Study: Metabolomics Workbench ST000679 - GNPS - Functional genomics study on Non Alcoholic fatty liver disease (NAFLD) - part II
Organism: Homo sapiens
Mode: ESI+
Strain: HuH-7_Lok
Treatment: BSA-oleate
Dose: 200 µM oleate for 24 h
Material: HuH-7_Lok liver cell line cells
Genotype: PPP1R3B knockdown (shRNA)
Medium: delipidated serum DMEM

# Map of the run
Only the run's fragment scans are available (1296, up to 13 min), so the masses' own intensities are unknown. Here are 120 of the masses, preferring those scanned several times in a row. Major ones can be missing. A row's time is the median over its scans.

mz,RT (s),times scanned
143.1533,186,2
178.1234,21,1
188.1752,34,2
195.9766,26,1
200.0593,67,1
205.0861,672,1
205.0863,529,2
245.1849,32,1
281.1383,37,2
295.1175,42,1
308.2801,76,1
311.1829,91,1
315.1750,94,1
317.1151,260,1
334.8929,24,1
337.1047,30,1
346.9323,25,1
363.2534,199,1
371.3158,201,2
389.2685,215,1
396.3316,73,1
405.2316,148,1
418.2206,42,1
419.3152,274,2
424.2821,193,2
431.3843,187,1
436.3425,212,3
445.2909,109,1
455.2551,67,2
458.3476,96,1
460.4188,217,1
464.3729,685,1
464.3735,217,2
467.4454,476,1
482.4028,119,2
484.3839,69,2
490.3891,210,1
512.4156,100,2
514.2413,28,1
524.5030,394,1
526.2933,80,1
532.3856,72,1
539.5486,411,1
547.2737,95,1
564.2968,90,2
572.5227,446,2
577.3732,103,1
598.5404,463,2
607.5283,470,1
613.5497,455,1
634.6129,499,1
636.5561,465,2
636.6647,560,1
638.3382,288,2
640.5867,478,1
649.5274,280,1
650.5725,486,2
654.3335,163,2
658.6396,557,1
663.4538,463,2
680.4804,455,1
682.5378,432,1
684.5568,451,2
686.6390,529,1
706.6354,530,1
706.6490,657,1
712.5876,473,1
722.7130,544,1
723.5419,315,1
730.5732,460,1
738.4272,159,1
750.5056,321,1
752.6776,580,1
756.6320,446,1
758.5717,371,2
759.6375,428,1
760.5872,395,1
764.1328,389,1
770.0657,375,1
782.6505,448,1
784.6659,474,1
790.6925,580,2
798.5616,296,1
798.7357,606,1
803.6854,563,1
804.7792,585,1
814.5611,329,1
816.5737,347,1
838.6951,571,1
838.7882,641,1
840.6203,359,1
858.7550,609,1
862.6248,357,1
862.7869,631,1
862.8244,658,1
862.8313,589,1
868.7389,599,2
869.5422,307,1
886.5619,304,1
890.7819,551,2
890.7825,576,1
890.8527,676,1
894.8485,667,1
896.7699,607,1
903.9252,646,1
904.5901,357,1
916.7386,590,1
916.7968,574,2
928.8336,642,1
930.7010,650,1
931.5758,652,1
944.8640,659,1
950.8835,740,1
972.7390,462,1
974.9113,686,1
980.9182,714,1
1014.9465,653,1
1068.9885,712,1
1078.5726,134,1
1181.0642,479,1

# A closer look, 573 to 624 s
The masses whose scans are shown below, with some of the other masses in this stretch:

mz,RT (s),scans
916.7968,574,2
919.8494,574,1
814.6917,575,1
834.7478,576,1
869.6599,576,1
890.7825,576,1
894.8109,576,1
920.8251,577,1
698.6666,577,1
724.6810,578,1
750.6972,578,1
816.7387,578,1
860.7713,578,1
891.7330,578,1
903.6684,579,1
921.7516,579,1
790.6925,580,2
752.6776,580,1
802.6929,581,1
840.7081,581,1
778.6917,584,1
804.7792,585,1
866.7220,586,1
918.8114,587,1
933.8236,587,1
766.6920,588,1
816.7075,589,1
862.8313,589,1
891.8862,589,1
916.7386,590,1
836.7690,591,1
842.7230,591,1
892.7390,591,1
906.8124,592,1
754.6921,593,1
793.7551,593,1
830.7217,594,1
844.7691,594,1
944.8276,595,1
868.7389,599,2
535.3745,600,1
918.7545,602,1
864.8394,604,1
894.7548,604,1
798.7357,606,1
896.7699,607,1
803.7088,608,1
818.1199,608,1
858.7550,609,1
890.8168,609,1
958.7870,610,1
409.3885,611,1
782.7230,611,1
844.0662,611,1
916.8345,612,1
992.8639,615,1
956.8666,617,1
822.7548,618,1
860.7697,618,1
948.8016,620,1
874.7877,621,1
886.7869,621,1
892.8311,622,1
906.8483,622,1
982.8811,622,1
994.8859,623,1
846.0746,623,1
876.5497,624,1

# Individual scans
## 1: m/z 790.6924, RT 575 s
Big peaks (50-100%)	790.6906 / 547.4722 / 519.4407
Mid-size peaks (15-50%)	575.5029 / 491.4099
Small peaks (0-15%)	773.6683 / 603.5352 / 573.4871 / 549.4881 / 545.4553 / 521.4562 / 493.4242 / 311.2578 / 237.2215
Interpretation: [M+NH4]+ of TG 46:3, C49H88O6 (rule-based lipid annotation).
Peaks:
m/z 491.4099 C31H55O4+
m/z 493.4242 C31H57O4+
m/z 519.4407 C33H59O4+
m/z 521.4562 C33H61O4+
m/z 545.4553 C35H61O4+
m/z 547.4722 C35H63O4+
m/z 549.4881 C35H65O4+
m/z 573.4871 C37H65O4+
m/z 575.5029 C37H67O4+
m/z 773.6683 C49H89O6+ (NH3 lost)
m/z 790.6906 C49H92NO6+ (precursor)

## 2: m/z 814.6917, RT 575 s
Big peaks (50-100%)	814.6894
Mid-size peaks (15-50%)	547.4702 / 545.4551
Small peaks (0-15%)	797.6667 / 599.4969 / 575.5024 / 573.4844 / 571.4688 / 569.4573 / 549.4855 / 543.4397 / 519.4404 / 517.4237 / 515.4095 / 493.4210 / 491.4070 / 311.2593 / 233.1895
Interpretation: Level 3: TG 48:5 | C51H88O6 | [M+NH4]+. Only the total of carbons and double bonds is known.
Peaks:
m/z 233.1895 C16H25O+
m/z 311.2593 C19H35O3+
m/z 491.4070 C31H55O4+
m/z 515.4095 C33H55O4+
m/z 517.4237 C33H57O4+
m/z 519.4404 C33H59O4+
m/z 543.4397 C35H59O4+
m/z 545.4551 C35H61O4+
m/z 547.4702 C35H63O4+
m/z 549.4855 C35H65O4+
m/z 569.4573 C37H61O4+
m/z 571.4688 C37H63O4+
m/z 573.4844 C37H65O4+
m/z 575.5024 C37H67O4+
m/z 797.6667 C51H89O6+ (NH3 lost)
m/z 814.6894 C51H92NO6+ (precursor)

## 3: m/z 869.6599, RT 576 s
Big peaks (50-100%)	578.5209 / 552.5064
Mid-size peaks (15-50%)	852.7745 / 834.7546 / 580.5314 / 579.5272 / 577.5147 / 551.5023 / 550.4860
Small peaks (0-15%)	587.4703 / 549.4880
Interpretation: Best ion formula, uncertain: C55H90NaO6+. Another ion of the same compound would help confirm this.

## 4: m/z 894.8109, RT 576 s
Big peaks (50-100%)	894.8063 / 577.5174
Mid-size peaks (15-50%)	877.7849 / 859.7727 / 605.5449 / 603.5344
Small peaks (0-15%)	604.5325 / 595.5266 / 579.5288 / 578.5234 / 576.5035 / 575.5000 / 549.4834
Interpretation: Best ion formula, uncertain: C55H108NO7+.
Peaks:
m/z 577.5174 C37H69O4+
m/z 859.7727 C55H103O6+ (H2O + NH3 lost)
m/z 877.7849 C55H105O7+ (NH3 lost)
m/z 894.8063 C55H108NO7+ (precursor)

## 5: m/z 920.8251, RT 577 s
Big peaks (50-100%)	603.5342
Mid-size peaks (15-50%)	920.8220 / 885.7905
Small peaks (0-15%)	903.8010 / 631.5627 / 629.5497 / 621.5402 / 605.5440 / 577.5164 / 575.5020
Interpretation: Best ion formula, uncertain: C57H110NO7+.
Peaks:
m/z 575.5020 C37H67O4+
m/z 603.5342 C39H71O4+
m/z 631.5627 C41H75O4+
m/z 885.7905 C57H105O6+ (H2O + NH3 lost)
m/z 903.8010 C57H107O7+ (NH3 lost)
m/z 920.8220 C57H110NO7+ (precursor)

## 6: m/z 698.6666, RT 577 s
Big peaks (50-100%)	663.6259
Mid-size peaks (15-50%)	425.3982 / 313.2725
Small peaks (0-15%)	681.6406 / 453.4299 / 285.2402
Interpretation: [M+NH4]+ of DG 16:0_24:0, C43H84O5 (rule-based lipid annotation).
Peaks:
m/z 313.2725 C19H37O3+
m/z 425.3982 C27H53O3+
m/z 453.4299 C29H57O3+
m/z 663.6259 C43H83O4+ (H2O + NH3 lost)
m/z 681.6406 C43H85O5+ (NH3 lost)

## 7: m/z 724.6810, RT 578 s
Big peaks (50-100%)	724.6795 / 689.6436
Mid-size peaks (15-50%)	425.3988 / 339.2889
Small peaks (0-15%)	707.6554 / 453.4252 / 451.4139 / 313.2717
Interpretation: diacylglycerol; DG 18:1_24:0; C45H86O5; [M+NH4]+. Chain lengths come from the fragments; sn-positions and double-bond positions are open.
Peaks:
m/z 339.2889 C21H39O3+
m/z 425.3988 C27H53O3+
m/z 451.4139 C29H55O3+
m/z 689.6436 C45H85O4+ (H2O + NH3 lost)
m/z 707.6554 C45H87O5+ (NH3 lost)
m/z 724.6795 C45H90NO5+ (precursor)

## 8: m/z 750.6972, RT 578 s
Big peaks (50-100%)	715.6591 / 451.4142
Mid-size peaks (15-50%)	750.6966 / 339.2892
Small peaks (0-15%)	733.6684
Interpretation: Fragments are those of a diacylglycerol. Mass fits DG 18:1_26:1, C47H88O5, as [M+NH4]+.
Peaks:
m/z 339.2892 C21H39O3+
m/z 451.4142 C29H55O3+
m/z 715.6591 C47H87O4+ (H2O + NH3 lost)
m/z 733.6684 C47H89O5+ (NH3 lost)
m/z 750.6966 C47H92NO5+ (precursor)

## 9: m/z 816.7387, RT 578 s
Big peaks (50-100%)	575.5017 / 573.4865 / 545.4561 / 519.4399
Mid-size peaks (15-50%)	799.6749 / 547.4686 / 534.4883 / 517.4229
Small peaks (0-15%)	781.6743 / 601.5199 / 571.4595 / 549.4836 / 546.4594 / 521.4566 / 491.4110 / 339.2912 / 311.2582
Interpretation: Best ion formula, uncertain: C52H98NO5+.
Peaks:
m/z 311.2582 C19H35O3+
m/z 339.2912 C21H39O3+
m/z 517.4229 C33H57O4+
m/z 519.4399 C33H59O4+
m/z 521.4566 C33H61O4+
m/z 534.4883 C34H64NO3+
m/z 545.4561 C35H61O4+
m/z 573.4865 C37H65O4+
m/z 575.5017 C37H67O4+
m/z 601.5199 C39H69O4+

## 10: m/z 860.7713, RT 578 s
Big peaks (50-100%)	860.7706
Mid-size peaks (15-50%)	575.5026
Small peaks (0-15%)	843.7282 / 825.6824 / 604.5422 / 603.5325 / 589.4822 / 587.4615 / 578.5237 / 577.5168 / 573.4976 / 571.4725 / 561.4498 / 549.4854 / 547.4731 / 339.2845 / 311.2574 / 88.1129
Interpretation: [M+NH4]+ of TG 51:3, C54H98O6 (rule-based lipid annotation).
Peaks:
m/z 88.1129 C5H14N+
m/z 547.4731 C35H63O4+
m/z 549.4854 C35H65O4+
m/z 561.4498 C35H61O5+
m/z 575.5026 C37H67O4+
m/z 577.5168 C37H69O4+
m/z 589.4822 C37H65O5+
m/z 603.5325 C39H71O4+
m/z 860.7706 C54H102NO6+ (precursor)

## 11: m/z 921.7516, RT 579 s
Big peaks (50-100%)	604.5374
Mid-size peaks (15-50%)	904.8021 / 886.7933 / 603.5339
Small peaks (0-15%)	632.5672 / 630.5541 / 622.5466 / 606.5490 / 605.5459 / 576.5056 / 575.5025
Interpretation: Best ion formula, uncertain: C57H102NaO7+.

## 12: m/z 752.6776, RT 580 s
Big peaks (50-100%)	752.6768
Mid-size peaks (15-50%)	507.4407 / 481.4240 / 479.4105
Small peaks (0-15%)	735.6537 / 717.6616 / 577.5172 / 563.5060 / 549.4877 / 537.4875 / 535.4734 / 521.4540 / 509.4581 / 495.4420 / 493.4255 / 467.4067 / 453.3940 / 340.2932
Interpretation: Ion formula C46H90NO6+; adduct and structure open.
Peaks:
m/z 453.3940 C28H53O4+
m/z 467.4067 C29H55O4+
m/z 479.4105 C30H55O4+
m/z 481.4240 C30H57O4+
m/z 493.4255 C31H57O4+
m/z 495.4420 C31H59O4+
m/z 507.4407 C32H59O4+
m/z 509.4581 C32H61O4+
m/z 521.4540 C33H61O4+
m/z 535.4734 C34H63O4+
m/z 537.4875 C34H65O4+
m/z 549.4877 C35H65O4+
m/z 563.5060 C36H67O4+
m/z 577.5172 C37H69O4+
m/z 717.6616 C46H87NO4+•
m/z 735.6537 C46H87O6+ (NH3 lost)
m/z 752.6768 C46H90NO6+ (precursor)

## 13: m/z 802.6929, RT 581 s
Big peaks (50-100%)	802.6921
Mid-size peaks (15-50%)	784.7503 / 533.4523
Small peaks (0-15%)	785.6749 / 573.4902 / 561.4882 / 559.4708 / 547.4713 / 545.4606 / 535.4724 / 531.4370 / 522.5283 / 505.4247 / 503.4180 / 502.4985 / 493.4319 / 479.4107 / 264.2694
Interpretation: [M+NH4]+ of TG 47:4, C50H88O6 (rule-based lipid annotation). Only the total of carbons and double bonds is known.
Peaks:
m/z 264.2694 C18H34N+
m/z 479.4107 C30H55O4+
m/z 502.4985 C34H64NO+
m/z 535.4724 C34H63O4+
m/z 547.4713 C35H63O4+
m/z 559.4708 C36H63O4+
m/z 561.4882 C36H65O4+
m/z 573.4902 C37H65O4+
m/z 802.6921 C50H92NO6+ (precursor)

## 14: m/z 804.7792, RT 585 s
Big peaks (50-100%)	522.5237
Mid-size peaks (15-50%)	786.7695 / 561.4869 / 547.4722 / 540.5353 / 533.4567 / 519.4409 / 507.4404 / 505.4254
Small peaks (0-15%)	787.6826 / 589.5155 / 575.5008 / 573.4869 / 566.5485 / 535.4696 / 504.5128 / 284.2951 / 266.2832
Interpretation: Best ion formula, uncertain: C52H102NO4+.
Candidates for C52H101NO4 [M+H]+, with the chance of each:
CCCCCCCCC=CCCCCCCCC(=O)OCC(NC(=O)CCCCCCCCCCCCCCC)C(O)CCCCCCCCCCCCCCC (in silico) (0.14)
none of these (0.86)
Peaks:
m/z 266.2832 C18H36N+
m/z 284.2951 C18H38NO+
m/z 504.5128 C34H66NO+
m/z 507.4404 C32H59O4+
m/z 522.5237 C34H68NO2+
m/z 535.4696 C34H63O4+
m/z 540.5353 C34H70NO3+
m/z 566.5485 C36H72NO3+
m/z 786.7695 C52H100NO3+ (H2O lost)

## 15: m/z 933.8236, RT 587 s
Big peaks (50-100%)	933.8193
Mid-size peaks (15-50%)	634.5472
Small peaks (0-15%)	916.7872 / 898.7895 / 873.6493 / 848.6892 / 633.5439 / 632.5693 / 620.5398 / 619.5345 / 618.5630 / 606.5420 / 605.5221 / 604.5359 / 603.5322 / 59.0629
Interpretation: Best ion formula, uncertain: C57H109N2O7+. Another ion of the same compound would help confirm this.
Peaks:
m/z 898.7895 C57H104NO6+ (H2O + NH3 lost)
m/z 933.8193 C57H109N2O7+ (precursor)

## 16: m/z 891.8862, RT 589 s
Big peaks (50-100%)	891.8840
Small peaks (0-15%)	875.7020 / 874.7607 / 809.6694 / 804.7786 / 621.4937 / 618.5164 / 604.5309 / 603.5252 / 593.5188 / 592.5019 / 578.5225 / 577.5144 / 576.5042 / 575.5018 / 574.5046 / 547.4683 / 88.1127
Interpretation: Low-mass fragments fit 88.1127 C5H14N+.

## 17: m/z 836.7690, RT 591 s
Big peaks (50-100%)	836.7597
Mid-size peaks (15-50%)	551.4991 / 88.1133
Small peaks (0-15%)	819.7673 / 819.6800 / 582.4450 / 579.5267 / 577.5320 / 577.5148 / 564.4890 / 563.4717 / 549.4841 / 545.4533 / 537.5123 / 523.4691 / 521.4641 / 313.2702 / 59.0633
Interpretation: Level 4: C52H102NO6+.
Peaks:
m/z 523.4691 C33H63O4+

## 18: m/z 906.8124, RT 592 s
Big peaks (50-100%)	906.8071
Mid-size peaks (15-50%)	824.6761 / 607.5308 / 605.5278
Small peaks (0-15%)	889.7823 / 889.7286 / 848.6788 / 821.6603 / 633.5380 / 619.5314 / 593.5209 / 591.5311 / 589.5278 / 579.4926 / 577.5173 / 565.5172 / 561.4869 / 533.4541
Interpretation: Best ion formula, uncertain: C56H108NO7+.
Peaks:
m/z 533.4541 C34H61O4+
m/z 561.4869 C36H65O4+
m/z 565.5172 C36H69O4+
m/z 577.5173 C37H69O4+
m/z 591.5311 C38H71O4+
m/z 607.5308 C38H71O5+
m/z 619.5314 C39H71O5+
m/z 889.7823 C56H105O7+ (NH3 lost)
m/z 906.8071 C56H108NO7+ (precursor)

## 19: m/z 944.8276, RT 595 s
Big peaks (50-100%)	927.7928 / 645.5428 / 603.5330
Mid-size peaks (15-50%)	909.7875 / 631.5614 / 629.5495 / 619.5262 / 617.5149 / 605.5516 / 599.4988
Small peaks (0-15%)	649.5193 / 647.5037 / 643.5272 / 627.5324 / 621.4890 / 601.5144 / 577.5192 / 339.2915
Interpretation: C59H110NO7+; most likely C59H106O7 as [M+NH4]+. No structure assigned. Likely class: Glycerolipids.
Peaks:
m/z 577.5192 C37H69O4+
m/z 603.5330 C39H71O4+
m/z 605.5516 C39H73O4+
m/z 617.5149 C39H69O5+
m/z 619.5262 C39H71O5+
m/z 627.5324 C41H71O4+
m/z 629.5495 C41H73O4+
m/z 643.5272 C41H71O5+
m/z 645.5428 C41H73O5+
m/z 909.7875 C59H105O6+ (H2O + NH3 lost)

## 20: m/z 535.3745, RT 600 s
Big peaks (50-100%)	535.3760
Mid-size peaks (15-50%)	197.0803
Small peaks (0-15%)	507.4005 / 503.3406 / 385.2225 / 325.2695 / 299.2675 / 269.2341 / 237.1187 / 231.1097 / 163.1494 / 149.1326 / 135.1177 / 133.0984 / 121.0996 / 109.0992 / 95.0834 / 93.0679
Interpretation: Low-mass fragments fit 149.1326 C11H17+, 135.1177 C10H15+.

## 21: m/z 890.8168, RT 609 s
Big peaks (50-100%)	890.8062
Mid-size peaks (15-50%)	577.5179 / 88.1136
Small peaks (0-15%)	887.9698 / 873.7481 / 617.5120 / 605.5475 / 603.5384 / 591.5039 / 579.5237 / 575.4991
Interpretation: Best ion formula, uncertain: C56H108NO6+. The call may need more than this one scan.
Peaks:
m/z 577.5179 C37H69O4+
m/z 603.5384 C39H71O4+
m/z 605.5475 C39H73O4+

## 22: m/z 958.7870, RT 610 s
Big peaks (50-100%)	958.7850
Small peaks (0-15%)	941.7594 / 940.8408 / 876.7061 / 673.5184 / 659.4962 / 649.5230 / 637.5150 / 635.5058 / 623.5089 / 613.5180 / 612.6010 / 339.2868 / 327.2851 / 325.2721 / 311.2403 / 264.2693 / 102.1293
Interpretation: Ion formula C62H104NO6+; adduct and structure open. Likely class: Glycerolipids.
Peaks:
m/z 264.2693 C18H34N+
m/z 325.2721 C20H37O3+
m/z 613.5180 C40H69O4+
m/z 635.5058 C42H67O4+
m/z 649.5230 C43H69O4+
m/z 673.5184 C45H69O4+
m/z 876.7061 C56H94NO6+ (C6H10 lost)
m/z 941.7594 C62H101O6+ (NH3 lost)
m/z 958.7850 C62H104NO6+ (precursor)

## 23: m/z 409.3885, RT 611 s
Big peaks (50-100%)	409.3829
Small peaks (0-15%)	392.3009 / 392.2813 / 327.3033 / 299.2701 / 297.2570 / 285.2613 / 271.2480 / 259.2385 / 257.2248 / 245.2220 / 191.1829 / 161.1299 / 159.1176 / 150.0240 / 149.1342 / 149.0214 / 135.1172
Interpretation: Low-mass fragments fit 159.1176 C12H15+, 135.1172 C10H15+.

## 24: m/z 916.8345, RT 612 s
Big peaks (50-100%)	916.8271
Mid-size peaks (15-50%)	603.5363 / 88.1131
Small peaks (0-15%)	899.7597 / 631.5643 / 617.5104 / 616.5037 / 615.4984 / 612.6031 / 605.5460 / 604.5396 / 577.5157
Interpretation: Ion formula C58H110NO6+; adduct and structure open.

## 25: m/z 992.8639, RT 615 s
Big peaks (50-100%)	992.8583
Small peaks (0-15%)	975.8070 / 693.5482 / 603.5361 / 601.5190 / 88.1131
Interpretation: Best ion formula, uncertain: C64H114NO6+. A better scan would help confirm this.
Peaks:
m/z 601.5190 C39H69O4+
m/z 603.5361 C39H71O4+
m/z 693.5482 C45H73O5+
m/z 992.8583 C64H114NO6+ (precursor)

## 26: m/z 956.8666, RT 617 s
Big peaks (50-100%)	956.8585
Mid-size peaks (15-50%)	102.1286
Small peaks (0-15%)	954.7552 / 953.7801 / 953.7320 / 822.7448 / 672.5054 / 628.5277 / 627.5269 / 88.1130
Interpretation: Low-mass fragments fit 102.1286 C6H16N+, 88.1130 C5H14N+.

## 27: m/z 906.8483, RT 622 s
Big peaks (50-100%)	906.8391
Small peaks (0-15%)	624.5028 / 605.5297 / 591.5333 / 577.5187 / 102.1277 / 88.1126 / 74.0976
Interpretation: Low-mass fragments fit 102.1277 C6H16N+, 88.1126 C5H14N+.

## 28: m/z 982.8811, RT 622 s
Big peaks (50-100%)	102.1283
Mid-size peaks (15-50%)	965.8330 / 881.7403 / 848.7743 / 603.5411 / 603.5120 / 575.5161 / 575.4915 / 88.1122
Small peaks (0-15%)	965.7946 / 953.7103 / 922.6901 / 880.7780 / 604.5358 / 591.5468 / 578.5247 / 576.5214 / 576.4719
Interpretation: Best ion formula, uncertain: C63H116NO6+.
Peaks:
m/z 575.4915 C36H65NO4+•
m/z 576.4719 C36H64O5+•
m/z 591.5468 C42H71O+
m/z 848.7743 C53H102NO6+
m/z 880.7780 C57H102NO5+

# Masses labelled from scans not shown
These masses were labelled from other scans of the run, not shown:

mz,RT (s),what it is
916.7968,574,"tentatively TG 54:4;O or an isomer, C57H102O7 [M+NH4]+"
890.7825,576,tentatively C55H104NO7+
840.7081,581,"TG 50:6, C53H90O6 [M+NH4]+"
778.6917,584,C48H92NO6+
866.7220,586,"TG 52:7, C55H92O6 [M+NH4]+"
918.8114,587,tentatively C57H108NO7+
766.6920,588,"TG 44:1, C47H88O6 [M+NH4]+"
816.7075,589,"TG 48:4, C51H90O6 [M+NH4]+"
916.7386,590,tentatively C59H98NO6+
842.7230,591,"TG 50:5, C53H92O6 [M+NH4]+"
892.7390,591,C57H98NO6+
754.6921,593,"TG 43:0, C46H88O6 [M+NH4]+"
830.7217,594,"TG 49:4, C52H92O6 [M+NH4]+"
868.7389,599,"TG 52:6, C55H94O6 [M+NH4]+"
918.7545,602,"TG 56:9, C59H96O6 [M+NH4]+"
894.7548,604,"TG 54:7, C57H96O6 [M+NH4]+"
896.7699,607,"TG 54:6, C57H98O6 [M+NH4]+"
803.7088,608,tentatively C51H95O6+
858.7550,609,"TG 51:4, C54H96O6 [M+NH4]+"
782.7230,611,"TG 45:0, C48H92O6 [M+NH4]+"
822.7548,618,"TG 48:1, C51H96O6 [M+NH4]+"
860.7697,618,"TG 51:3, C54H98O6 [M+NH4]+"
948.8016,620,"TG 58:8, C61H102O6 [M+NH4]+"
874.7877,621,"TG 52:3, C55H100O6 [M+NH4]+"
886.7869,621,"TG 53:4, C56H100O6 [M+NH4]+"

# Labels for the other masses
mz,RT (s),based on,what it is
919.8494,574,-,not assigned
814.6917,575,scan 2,"TG 48:5, C51H88O6 [M+NH4]+"
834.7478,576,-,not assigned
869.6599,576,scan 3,tentatively C55H90NaO6+
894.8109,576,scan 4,tentatively C55H108NO7+
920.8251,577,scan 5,tentatively C57H110NO7+
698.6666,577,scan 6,"DG 16:0_24:0, C43H84O5 [M+NH4]+"
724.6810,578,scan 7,"DG 18:1_24:0, C45H86O5 [M+NH4]+"
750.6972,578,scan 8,"DG 18:1_26:1, C47H88O5 [M+NH4]+"
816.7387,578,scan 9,tentatively C52H98NO5+
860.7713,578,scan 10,"TG 51:3, C54H98O6 [M+NH4]+"
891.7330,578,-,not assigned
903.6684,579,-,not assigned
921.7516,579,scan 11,tentatively C57H102NaO7+
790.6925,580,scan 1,"TG 46:3, C49H88O6 [M+NH4]+"
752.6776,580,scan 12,C46H90NO6+
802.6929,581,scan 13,"TG 47:4, C50H88O6 [M+NH4]+"
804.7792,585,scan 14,tentatively C52H102NO4+
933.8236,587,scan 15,tentatively C57H109N2O7+
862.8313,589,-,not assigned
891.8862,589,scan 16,not assigned
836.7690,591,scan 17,C52H102NO6+
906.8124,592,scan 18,tentatively C56H108NO7+
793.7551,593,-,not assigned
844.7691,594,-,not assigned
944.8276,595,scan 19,probably C59H106O7 [M+NH4]+
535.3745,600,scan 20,not assigned
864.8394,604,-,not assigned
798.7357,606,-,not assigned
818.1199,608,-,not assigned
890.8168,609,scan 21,tentatively C56H108NO6+
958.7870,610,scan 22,C62H104NO6+
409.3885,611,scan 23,not assigned
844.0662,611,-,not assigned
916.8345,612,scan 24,probably C58H110NO6+
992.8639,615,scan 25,tentatively C64H114NO6+
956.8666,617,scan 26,not assigned
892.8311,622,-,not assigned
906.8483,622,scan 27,not assigned
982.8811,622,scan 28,tentatively C63H116NO6+
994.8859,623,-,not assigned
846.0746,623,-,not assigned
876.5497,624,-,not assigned